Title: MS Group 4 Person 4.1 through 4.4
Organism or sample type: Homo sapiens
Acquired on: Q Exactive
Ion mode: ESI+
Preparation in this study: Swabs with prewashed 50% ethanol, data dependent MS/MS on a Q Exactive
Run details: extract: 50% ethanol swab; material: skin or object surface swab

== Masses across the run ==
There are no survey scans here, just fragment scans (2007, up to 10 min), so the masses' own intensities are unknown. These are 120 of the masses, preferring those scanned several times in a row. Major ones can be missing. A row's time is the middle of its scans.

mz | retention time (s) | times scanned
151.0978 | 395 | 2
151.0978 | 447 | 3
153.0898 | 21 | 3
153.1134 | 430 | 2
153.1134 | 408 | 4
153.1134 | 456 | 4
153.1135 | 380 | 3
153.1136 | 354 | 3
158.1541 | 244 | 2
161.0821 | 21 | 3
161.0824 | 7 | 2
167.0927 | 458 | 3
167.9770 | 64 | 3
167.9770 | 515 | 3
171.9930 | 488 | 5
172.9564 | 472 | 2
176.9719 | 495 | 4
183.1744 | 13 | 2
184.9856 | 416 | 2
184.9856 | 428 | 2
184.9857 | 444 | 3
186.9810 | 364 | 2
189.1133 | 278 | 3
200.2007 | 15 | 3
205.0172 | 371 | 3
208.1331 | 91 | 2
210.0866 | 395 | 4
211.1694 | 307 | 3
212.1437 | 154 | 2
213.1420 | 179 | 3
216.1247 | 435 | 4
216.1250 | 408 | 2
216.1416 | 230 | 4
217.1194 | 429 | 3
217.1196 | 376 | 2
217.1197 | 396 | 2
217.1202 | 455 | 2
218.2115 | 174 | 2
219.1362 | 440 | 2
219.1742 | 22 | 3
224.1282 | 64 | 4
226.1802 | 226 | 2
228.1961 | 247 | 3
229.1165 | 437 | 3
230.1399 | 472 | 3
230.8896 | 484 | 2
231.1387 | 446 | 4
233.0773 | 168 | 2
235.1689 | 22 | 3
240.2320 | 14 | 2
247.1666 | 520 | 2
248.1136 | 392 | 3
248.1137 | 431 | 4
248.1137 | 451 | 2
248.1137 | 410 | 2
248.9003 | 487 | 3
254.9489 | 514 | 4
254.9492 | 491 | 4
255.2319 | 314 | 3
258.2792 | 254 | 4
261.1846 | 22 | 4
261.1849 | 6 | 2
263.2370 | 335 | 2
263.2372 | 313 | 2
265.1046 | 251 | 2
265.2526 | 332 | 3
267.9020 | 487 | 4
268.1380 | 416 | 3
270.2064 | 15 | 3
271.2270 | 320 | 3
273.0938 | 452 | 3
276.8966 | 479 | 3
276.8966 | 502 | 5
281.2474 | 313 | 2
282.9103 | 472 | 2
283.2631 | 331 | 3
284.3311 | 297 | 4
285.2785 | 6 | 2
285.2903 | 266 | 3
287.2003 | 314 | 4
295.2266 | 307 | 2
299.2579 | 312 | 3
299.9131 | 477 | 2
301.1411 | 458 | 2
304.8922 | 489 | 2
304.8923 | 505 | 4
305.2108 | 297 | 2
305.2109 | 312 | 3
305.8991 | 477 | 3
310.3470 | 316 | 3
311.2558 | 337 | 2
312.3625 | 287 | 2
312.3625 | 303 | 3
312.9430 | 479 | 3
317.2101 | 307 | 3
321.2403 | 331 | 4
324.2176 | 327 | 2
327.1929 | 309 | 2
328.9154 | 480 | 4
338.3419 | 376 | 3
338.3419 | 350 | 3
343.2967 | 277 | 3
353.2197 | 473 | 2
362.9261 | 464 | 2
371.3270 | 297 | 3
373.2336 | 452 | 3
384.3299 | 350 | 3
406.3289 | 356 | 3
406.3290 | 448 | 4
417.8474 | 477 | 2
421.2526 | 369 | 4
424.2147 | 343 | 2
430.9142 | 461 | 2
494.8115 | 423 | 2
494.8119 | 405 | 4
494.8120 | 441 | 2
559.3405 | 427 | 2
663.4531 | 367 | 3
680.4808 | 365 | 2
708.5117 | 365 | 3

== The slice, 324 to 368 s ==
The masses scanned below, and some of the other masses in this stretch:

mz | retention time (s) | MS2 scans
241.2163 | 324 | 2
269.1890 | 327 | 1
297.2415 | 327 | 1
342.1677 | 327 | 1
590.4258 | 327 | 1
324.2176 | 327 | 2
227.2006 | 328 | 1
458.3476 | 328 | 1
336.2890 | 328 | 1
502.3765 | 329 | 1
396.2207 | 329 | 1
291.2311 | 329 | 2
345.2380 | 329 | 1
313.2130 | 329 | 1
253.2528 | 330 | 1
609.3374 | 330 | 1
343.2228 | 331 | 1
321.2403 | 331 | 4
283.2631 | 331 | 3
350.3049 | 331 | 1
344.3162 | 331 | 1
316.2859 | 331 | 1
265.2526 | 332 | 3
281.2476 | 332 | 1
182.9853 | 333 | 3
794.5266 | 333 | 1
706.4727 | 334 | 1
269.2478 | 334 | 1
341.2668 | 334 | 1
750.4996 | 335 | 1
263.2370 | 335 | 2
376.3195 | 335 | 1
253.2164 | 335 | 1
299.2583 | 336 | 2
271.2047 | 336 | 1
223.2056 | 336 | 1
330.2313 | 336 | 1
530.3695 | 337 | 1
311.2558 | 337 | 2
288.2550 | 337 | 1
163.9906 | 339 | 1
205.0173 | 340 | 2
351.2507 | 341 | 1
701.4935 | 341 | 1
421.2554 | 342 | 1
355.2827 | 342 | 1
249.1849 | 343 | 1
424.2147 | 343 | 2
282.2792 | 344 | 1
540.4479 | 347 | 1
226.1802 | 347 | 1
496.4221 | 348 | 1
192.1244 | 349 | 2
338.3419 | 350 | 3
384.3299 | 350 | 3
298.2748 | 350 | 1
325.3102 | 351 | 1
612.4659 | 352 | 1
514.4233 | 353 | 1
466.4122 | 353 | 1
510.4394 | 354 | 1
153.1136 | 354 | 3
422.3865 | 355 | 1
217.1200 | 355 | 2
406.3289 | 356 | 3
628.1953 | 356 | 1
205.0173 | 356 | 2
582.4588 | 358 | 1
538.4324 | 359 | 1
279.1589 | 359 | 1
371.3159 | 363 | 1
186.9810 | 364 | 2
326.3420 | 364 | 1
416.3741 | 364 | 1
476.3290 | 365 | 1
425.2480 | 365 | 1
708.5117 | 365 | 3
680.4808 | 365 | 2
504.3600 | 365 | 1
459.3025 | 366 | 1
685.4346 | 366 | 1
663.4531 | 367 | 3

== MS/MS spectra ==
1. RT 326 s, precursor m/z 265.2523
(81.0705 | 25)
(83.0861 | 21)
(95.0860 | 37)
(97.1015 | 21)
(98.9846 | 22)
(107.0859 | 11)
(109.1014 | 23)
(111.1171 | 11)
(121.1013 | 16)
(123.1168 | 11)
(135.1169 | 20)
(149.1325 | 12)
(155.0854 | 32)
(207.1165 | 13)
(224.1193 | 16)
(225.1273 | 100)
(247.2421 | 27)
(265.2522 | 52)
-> Neutral losses: H2O to 247.2421. Ion formula C18H33O+; adduct and structure open.

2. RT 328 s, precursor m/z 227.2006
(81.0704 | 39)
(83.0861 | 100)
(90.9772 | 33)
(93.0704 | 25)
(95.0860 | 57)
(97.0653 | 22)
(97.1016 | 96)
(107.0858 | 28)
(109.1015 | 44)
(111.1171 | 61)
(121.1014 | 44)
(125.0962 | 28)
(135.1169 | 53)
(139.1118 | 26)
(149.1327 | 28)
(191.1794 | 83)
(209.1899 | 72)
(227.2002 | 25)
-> Assigned product ions: 209.1899 C14H25O+, 191.1794 C14H23+, 97.1016 C7H13+, 83.0861 C6H11+. C14H27O2+; most likely C14H26O2 as [M+H]+. No structure assigned.
Structure candidates, most likely first: delta-Tetradecalactone, CCCCCCCCCC1CCCC(=O)O1 as [M+H]+ 25%; gamma-Tetradecalactone, CCCCCCCCCCC1CCC(=O)O1 as [M+H]+ 7%; hydroxytetradecanoate, CCCCCCCCCCCC(O)CC(=O)O as [M+H-H2O]+ 6%; not listed 62%

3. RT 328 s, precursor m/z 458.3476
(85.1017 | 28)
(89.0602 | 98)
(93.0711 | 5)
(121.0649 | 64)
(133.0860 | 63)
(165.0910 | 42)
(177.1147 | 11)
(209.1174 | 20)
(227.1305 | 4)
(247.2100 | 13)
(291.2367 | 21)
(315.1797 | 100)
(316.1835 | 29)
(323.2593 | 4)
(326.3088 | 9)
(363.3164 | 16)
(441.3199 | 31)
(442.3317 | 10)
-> Fragments: 165.0910 C10H13O2+, 121.0649 C8H9O+, 85.1017 C6H13+. Ion formula C25H48NO6+; adduct and structure open. Likely class: Benzene and substituted derivatives.

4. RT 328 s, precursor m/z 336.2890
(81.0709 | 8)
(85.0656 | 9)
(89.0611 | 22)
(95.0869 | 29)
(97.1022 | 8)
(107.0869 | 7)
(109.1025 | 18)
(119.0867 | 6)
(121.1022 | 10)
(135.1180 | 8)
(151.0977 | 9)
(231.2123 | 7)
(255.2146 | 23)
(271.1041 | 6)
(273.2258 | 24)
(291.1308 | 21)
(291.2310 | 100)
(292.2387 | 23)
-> By mass alone: 135.1180 C10H15+, 121.1022 C9H13+, 119.0867 C9H11+, 97.1022 C7H13+, 85.0656 C5H9O+. No confident formula. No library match.

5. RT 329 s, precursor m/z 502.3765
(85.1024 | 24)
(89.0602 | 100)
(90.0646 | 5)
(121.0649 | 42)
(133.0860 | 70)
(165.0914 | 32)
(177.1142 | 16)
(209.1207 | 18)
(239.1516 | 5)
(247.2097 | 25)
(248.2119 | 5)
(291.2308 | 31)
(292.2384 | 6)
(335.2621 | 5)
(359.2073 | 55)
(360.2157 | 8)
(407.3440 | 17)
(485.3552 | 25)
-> Peaks explained: 359.2073 C18H31O7+, 165.0914 C10H13O2+, 121.0649 C8H9O+, 85.1024 C6H13+. C27H52NO7+; most likely C27H48O7 as [M+NH4]+. No structure assigned. Likely class: Benzene and substituted derivatives.
Structure candidates for C27H48O7 [M+NH4]+, most likely first: CCCCCCC(C)(C)c1ccc(OCCOCCOCCOCCOCCOCCO)cc1 21%; CCCCCCCCCc1ccc(OCCOCCOCCOCCOCCOCCO)cc1 14%; not listed 65%

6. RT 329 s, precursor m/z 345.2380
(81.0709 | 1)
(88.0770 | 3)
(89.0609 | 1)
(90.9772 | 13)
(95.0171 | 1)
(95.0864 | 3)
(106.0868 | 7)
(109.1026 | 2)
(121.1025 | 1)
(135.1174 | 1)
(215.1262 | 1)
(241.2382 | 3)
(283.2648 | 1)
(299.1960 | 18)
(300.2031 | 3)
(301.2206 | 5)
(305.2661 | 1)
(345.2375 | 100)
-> By mass alone: 135.1174 C10H15+, 106.0868 C4H12NO2+, 95.0864 C7H11+, 81.0709 C6H9+. No confident formula. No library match.

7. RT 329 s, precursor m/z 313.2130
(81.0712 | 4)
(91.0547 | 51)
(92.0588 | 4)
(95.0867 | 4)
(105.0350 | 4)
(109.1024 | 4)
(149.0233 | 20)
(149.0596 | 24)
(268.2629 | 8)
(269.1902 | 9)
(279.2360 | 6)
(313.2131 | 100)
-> Ion formula C19H30NaO2+; adduct and structure open. Another ion of the same compound would help confirm this.

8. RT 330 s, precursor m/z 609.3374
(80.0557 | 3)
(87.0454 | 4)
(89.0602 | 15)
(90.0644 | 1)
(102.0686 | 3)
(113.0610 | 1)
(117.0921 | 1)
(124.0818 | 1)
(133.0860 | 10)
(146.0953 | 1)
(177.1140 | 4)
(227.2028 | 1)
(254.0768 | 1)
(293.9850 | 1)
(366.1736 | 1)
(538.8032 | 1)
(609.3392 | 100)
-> By mass alone: 117.0921 C6H13O2+, 89.0602 C4H9O2+. No confident formula. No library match.

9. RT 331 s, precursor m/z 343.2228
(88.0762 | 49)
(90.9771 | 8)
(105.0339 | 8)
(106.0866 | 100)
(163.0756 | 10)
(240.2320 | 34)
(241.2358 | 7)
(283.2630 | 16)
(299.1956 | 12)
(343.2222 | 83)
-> Candidate ion formulas, none certain: C17H31N2O5+ 0.51. Top candidate: [M+H]+ of C17H30N2O5. If C17H31N2O5+: fragments: 240.2320 C15H30NO+, 106.0866 C4H12NO2+, 88.0762 C4H10NO+. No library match.

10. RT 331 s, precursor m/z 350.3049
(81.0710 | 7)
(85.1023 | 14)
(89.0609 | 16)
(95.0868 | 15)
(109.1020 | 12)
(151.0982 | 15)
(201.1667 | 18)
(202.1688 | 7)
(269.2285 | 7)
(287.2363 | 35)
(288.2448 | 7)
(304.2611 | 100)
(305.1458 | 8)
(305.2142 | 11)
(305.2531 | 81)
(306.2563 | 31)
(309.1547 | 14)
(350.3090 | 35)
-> Assigned ions: 269.2285 C20H29+, 109.1020 C8H13+, 95.0868 C7H11+, 85.1023 C6H13+. C22H40NO2+; most likely C22H36O2 as [M+NH4]+. No structure assigned.

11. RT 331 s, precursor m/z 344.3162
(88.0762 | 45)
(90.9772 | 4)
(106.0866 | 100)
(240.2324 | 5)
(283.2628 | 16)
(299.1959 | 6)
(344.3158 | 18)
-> Peaks explained: 283.2628 C18H35O2+, 240.2324 C15H30NO+, 106.0866 C4H12NO2+, 88.0762 C4H10NO+. Likely N,N-bis(2-hydroxyethyl)hexadecanamide, CCCCCCCCCCCCCCCC(=O)N(CCO)CCO or a close isomer (C20H41NO3, [M+H]+). Likely class: Fatty Acyls.

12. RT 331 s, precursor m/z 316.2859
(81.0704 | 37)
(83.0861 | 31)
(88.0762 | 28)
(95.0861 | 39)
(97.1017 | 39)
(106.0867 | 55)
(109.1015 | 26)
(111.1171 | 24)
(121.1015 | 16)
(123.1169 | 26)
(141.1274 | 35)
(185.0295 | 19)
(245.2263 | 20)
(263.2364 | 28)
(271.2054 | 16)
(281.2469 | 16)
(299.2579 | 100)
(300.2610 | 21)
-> Ion formula C18H38NO3+; adduct and structure open. Likely class: Fatty Acyls.

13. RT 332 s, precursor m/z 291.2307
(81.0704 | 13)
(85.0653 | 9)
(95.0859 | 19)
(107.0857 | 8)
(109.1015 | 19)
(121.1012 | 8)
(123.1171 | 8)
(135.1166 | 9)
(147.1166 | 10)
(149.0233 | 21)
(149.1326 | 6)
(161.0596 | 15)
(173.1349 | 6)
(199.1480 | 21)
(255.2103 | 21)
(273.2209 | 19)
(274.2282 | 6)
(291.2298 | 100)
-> Neutral losses: H2O to 273.2209, 2 H2O to 255.2103. Tentative composition C17H32NaO2+.

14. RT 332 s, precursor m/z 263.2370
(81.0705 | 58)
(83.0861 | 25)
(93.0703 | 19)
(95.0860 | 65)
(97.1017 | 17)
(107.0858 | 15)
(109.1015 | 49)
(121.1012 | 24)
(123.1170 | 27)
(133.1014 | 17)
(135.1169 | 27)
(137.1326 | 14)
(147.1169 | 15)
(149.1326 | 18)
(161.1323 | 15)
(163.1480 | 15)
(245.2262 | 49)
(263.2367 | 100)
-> Ion formula C18H31O+; adduct and structure open. Likely class: Fatty Acyls.

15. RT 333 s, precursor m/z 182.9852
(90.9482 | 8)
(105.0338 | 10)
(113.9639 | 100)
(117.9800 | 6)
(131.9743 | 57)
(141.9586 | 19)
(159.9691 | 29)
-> Likely inorganic or metal-containing ion.

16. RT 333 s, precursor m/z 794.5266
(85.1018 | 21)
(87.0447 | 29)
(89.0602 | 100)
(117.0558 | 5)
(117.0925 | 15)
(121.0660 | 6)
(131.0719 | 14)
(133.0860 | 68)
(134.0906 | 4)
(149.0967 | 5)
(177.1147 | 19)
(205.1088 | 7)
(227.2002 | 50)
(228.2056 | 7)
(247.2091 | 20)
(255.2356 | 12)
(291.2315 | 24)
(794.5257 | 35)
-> Peaks explained: 133.0860 C6H13O3+, 89.0602 C4H9O2+, 87.0447 C4H7O2+, 85.1018 C6H13+. C40H76NO14+; most likely C40H72O14 as [M+NH4]+. No structure assigned.
Structure candidates for C40H72O14 [M+NH4]+, most likely first: CCCCCCCCCc1ccc(OCCOCCOCCOCCOCCOCCOCCOCCOCCOCCOCCOCCC(=O)O)cc1 50%; CCCCCCCCCc1ccc(OCCOCCOCCOCCOCCOCCOCCOCCOCCOCCOCCOCC(=O)OC)cc1 9%; CCCCCCCCc1ccc(OCCOCCOCCOCCOCCOCCOCCOCCOCCOCCOCCOCCC(=O)OC)cc1 6%; not listed 35%

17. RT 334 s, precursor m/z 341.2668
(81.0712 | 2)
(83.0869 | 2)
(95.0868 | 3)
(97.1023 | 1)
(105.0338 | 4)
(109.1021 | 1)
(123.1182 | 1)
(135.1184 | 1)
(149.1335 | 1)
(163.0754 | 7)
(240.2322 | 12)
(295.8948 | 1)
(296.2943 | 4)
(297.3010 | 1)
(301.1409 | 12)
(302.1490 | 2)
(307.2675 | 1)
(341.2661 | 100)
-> Tentative composition C18H38NaO4+. Another ion of the same compound would help confirm this.

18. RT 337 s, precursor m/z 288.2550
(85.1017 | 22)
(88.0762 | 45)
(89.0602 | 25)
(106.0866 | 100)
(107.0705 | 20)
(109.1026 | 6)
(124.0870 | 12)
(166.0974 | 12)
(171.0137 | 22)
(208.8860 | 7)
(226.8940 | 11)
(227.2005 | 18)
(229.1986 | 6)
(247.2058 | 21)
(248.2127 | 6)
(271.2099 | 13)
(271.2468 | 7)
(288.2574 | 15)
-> By mass alone: 107.0705 C4H11O3+, 106.0866 C4H12NO2+, 89.0602 C4H9O2+, 88.0762 C4H10NO+, 85.1017 C6H13+. No confident formula. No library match.

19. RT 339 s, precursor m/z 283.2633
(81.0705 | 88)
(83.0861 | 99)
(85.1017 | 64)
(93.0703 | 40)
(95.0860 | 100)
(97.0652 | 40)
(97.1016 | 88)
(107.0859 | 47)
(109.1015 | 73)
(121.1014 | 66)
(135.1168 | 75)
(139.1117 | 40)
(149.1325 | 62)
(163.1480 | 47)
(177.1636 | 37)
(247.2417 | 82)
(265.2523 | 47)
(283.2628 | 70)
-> Level 3: C18H34O2 | [M+H]+ | FA 18:1 or isomer. The chain is known only by its carbons and double bonds. Compound class: fatty acid.

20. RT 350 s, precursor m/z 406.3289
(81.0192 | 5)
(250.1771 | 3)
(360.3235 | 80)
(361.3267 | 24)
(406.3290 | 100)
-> C23H45NNaO3+; most likely C23H45NO3 as [M+Na]+. No structure assigned. Another ion of the same compound would help confirm this.

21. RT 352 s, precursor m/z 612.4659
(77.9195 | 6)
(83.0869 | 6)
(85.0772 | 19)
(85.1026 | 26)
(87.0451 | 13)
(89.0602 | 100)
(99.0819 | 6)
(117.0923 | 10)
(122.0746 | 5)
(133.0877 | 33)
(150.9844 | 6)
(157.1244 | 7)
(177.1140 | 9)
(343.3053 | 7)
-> By mass alone: 89.0602 C4H9O2+, 87.0451 C4H7O2+. No confident formula. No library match.

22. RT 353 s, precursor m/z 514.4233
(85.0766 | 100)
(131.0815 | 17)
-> By mass alone: 131.0815 C5H11N2O2+, 85.0766 C4H9N2+. No confident formula. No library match.

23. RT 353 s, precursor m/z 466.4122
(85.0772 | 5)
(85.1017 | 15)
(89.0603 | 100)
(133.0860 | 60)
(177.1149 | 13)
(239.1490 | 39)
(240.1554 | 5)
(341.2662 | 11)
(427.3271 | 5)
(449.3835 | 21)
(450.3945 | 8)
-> Peaks explained: 449.3835 C25H53O6+, 239.1490 C10H23O6+, 85.1017 C6H13+. [M+NH4]+ of C25H52O6; a weak lead is CCCCCCCCCCCCCCCOCCOCCOCCOCCOCCO or something close to it. Likely class: Organooxygen compounds.

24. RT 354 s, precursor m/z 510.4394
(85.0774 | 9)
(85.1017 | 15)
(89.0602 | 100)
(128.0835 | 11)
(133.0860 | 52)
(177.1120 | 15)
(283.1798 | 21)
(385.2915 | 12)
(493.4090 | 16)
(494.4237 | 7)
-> C27H60NO7+; most likely C27H56O7 as [M+NH4]+. No structure assigned. Likely class: Organooxygen compounds.
Structure candidates for C27H56O7 [M+NH4]+, most likely first: CCCCCCCCCCCCCCCOCCOCCOCCOCCOCCOCCO 50%; not listed 50%

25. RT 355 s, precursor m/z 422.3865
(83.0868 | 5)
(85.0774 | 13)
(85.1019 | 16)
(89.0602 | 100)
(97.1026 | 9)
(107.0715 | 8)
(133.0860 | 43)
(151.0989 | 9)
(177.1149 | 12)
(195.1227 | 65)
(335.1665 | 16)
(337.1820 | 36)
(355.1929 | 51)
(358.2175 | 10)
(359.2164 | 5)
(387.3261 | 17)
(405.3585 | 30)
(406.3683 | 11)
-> By mass alone: 89.0602 C4H9O2+, 85.1019 C6H13+. No confident formula. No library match.

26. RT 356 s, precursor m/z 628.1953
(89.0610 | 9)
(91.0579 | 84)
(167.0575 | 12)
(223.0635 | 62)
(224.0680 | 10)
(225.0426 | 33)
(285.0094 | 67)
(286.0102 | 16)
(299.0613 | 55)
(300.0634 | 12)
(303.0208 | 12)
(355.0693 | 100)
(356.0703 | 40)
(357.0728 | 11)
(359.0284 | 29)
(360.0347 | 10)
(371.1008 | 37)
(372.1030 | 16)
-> Likely siloxane background ion.

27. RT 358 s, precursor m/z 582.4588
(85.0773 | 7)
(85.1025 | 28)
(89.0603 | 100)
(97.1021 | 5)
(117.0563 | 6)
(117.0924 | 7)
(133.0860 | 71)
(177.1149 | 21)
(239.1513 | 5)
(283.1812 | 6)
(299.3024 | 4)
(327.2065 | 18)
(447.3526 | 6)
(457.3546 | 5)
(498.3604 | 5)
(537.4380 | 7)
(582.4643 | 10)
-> Ion formula C30H64NO9+; adduct and structure open. Likely class: Fatty Acyls. This scan alone may not settle the call.

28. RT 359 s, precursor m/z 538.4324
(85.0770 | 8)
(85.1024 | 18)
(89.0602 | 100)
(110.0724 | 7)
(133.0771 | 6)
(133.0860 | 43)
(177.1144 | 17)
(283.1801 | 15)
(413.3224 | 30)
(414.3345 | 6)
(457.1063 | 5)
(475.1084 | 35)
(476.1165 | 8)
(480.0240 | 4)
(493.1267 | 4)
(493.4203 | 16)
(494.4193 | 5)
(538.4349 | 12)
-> Tentative composition C28H60NO8+.
Structure candidates, most likely first: CCCCCCCCCCCCCCCC(=O)OCCOCCOCCOCCOCCOCCO as [M+NH4]+ 24%; CCCCCCCCCCCCOCCOCCOCCOCCOCCOCCOCCOCCN as [M+H]+ 5%; not listed 71%

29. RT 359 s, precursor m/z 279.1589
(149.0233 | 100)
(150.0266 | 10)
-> [M+H]+ of C16H22O4; a weak lead is Dibutyl phthalate, CCCCOC(=O)c1ccccc1C(=O)OCCCC or something close to it. Likely class: Benzene and substituted derivatives.

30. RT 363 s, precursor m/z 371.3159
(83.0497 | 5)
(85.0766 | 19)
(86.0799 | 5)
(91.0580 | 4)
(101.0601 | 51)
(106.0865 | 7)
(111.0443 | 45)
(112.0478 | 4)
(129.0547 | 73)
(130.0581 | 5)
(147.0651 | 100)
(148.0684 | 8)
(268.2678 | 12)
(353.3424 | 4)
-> Fragment formulas: 147.0651 C6H11O4+, 129.0547 C6H9O3+. Tentatively Di(2-ethylhexyl) adipate, CCCCC(CC)COC(=O)CCCCC(=O)OCC(CC)CCCC (C22H42O4, [M+H]+). Likely class: Fatty Acyls.
Structure candidates for C22H42O4 [M+H]+, most likely first: Di(2-ethylhexyl) adipate, CCCCC(CC)COC(=O)CCCCC(=O)OCC(CC)CCCC 69%; bis(2,2,4-trimethylpentyl) hexanedioate, CC(C)CC(C)(C)COC(=O)CCCCC(=O)OCC(C)(C)CC(C)C 5%; Dioctyl adipate, CCCCCCCCOC(=O)CCCCC(=O)OCCCCCCCC 4%; not listed 22%

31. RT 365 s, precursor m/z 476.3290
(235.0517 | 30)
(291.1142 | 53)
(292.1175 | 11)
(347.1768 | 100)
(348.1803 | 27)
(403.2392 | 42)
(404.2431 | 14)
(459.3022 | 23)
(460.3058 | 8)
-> Tentatively bis(2,4-ditert-butylphenyl) hydrogen phosphite, CC(C)(C)c1ccc(OP(O)Oc2ccc(C(C)(C)C)cc2C(C)(C)C)c(C(C)(C)C)c1 (C28H43O3P, [M+NH4]+). Likely class: Benzene and substituted derivatives.
Structure candidates for C28H43O3P [M+NH4]+, most likely first: bis(2,4-ditert-butylphenyl) hydrogen phosphite, CC(C)(C)c1ccc(OP(O)Oc2ccc(C(C)(C)C)cc2C(C)(C)C)c(C(C)(C)C)c1 59%; not listed 41%

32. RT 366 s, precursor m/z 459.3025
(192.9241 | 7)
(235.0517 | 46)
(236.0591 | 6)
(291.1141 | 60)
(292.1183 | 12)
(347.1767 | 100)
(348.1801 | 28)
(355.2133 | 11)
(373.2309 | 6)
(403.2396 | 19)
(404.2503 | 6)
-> Elutes with scan 31, and the two masses fit one molecule, C28H43O3P, as [M+NH4]+ there and [M+H]+ here. The ion is then C28H44O3P+.
Structure candidates for C28H43O3P [M+H]+, most likely first: bis(2,4-ditert-butylphenyl) hydrogen phosphite, CC(C)(C)c1ccc(OP(O)Oc2ccc(C(C)(C)C)cc2C(C)(C)C)c(C(C)(C)C)c1 49%; bis(3,5-ditert-butylphenyl) hydrogen phosphite, CC(C)(C)c1cc(OP(O)Oc2cc(C(C)(C)C)cc(C(C)(C)C)c2)cc(C(C)(C)C)c1 3%; bis(3,4-ditert-butylphenyl) hydrogen phosphite, CC(C)(C)c1ccc(OP(O)Oc2ccc(C(C)(C)C)c(C(C)(C)C)c2)cc1C(C)(C)C 3%; not listed 45%

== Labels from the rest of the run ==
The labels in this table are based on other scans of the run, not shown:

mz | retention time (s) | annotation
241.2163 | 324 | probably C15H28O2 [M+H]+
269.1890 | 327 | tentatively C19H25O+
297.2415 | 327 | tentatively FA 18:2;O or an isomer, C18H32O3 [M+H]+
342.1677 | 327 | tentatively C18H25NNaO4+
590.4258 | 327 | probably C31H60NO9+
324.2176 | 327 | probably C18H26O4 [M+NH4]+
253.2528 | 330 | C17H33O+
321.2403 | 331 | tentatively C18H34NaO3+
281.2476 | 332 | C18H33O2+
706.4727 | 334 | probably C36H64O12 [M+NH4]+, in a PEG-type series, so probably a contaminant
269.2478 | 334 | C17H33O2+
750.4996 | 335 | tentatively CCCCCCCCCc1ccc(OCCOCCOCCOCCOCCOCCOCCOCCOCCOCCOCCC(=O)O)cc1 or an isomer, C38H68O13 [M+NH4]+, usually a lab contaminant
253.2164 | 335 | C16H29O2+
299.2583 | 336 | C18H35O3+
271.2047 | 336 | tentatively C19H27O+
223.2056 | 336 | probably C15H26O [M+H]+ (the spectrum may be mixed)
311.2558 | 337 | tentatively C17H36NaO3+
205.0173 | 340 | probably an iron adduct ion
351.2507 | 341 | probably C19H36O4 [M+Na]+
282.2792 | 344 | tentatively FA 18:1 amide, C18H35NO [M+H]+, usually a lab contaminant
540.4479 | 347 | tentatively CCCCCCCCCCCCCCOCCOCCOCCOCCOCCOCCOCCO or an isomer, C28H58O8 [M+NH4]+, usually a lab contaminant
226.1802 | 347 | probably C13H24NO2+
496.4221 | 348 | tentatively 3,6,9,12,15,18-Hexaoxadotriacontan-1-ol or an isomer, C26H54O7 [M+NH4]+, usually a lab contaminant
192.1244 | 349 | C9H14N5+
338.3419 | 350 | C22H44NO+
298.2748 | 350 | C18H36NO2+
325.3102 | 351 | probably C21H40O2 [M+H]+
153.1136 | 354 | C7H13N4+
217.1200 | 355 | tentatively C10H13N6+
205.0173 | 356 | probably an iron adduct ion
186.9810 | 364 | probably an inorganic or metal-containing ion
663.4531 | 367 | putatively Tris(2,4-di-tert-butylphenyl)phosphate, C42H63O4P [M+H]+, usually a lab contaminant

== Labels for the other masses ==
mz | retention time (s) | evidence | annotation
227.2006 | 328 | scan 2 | probably C14H26O2 [M+H]+
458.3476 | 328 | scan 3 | C25H48NO6+
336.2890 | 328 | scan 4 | not assigned
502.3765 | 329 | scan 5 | probably C27H48O7 [M+NH4]+
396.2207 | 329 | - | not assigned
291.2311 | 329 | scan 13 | tentatively C17H32NaO2+
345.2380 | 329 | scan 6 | not assigned
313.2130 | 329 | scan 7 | probably C19H30NaO2+
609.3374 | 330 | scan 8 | not assigned
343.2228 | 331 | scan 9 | not assigned
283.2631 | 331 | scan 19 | tentatively FA 18:1 or an isomer, C18H34O2 [M+H]+
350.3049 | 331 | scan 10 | probably C22H36O2 [M+NH4]+
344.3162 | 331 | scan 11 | likely N,N-bis(2-hydroxyethyl)hexadecanamide or an isomer, C20H41NO3 [M+H]+, usually a lab contaminant
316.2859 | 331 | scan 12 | C18H38NO3+
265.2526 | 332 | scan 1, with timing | probably [M+H-H2O]+ of the molecule that gives 283.2631 (tentatively FA 18:1 or an isomer)
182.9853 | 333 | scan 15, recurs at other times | probably an inorganic or metal-containing ion (perhaps background, or a peak's tail)
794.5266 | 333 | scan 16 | probably C40H72O14 [M+NH4]+, in a PEG-type series, so probably a contaminant
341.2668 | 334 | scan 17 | tentatively C18H38NaO4+
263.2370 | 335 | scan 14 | C18H31O+
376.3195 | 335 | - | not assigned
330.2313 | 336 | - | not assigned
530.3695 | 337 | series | likely an ethoxylated polymer, one of a series 44.026 Da apart in neutral mass
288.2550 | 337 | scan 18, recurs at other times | not assigned (perhaps background, or a peak's tail)
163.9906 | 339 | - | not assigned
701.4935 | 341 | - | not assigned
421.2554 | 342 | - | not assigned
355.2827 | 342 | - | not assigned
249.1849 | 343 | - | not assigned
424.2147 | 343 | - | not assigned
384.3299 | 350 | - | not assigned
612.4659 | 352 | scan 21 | not assigned
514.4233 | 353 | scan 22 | not assigned
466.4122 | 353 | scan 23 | tentatively CCCCCCCCCCCCCCCOCCOCCOCCOCCOCCO or an isomer, C25H52O6 [M+NH4]+, usually a lab contaminant
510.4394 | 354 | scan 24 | probably C27H56O7 [M+NH4]+
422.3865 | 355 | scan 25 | not assigned
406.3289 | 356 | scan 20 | probably C23H45NO3 [M+Na]+
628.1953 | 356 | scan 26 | probably a siloxane background ion
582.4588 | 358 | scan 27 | probably C30H64NO9+
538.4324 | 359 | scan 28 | tentatively C28H60NO8+
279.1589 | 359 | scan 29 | tentatively Dibutyl phthalate or an isomer, C16H22O4 [M+H]+, usually a lab contaminant
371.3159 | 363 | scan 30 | tentatively Di(2-ethylhexyl) adipate, C22H42O4 [M+H]+, usually a lab contaminant
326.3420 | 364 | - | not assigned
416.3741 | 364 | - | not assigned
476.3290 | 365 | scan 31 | tentatively bis(2,4-ditert-butylphenyl) hydrogen phosphite, C28H43O3P [M+NH4]+, usually a lab contaminant
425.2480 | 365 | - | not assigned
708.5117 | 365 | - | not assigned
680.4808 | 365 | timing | probably [M+NH4]+ of the molecule that gives 663.4531 (putatively Tris(2,4-di-tert-butylphenyl)phosphate), usually a lab contaminant
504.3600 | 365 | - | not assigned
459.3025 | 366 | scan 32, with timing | probably [M+H]+ of the molecule that gives 476.3290 (C28H43O3P), usually a lab contaminant
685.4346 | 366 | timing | probably [M+Na]+ of the molecule that gives 663.4531 (putatively Tris(2,4-di-tert-butylphenyl)phosphate), usually a lab contaminant

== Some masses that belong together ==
- At 331 s, 2 masses probably come from one molecule, tentatively FA 18:1 or an isomer (C18H34O2): 283.2631 [M+H]+ and 265.2526 [M+H-H2O]+.
- At 365 s, 2 masses probably come from one molecule, tentatively bis(2,4-ditert-butylphenyl) hydrogen phosphite (C28H43O3P), usually a lab contaminant: 476.3290 [M+NH4]+ and 459.3025 [M+H]+.
- At 367 s, 3 masses probably come from one molecule, putatively Tris(2,4-di-tert-butylphenyl)phosphate (C42H63O4P), usually a lab contaminant: 663.4531 [M+H]+, 685.4346 [M+Na]+ and 680.4808 [M+NH4]+.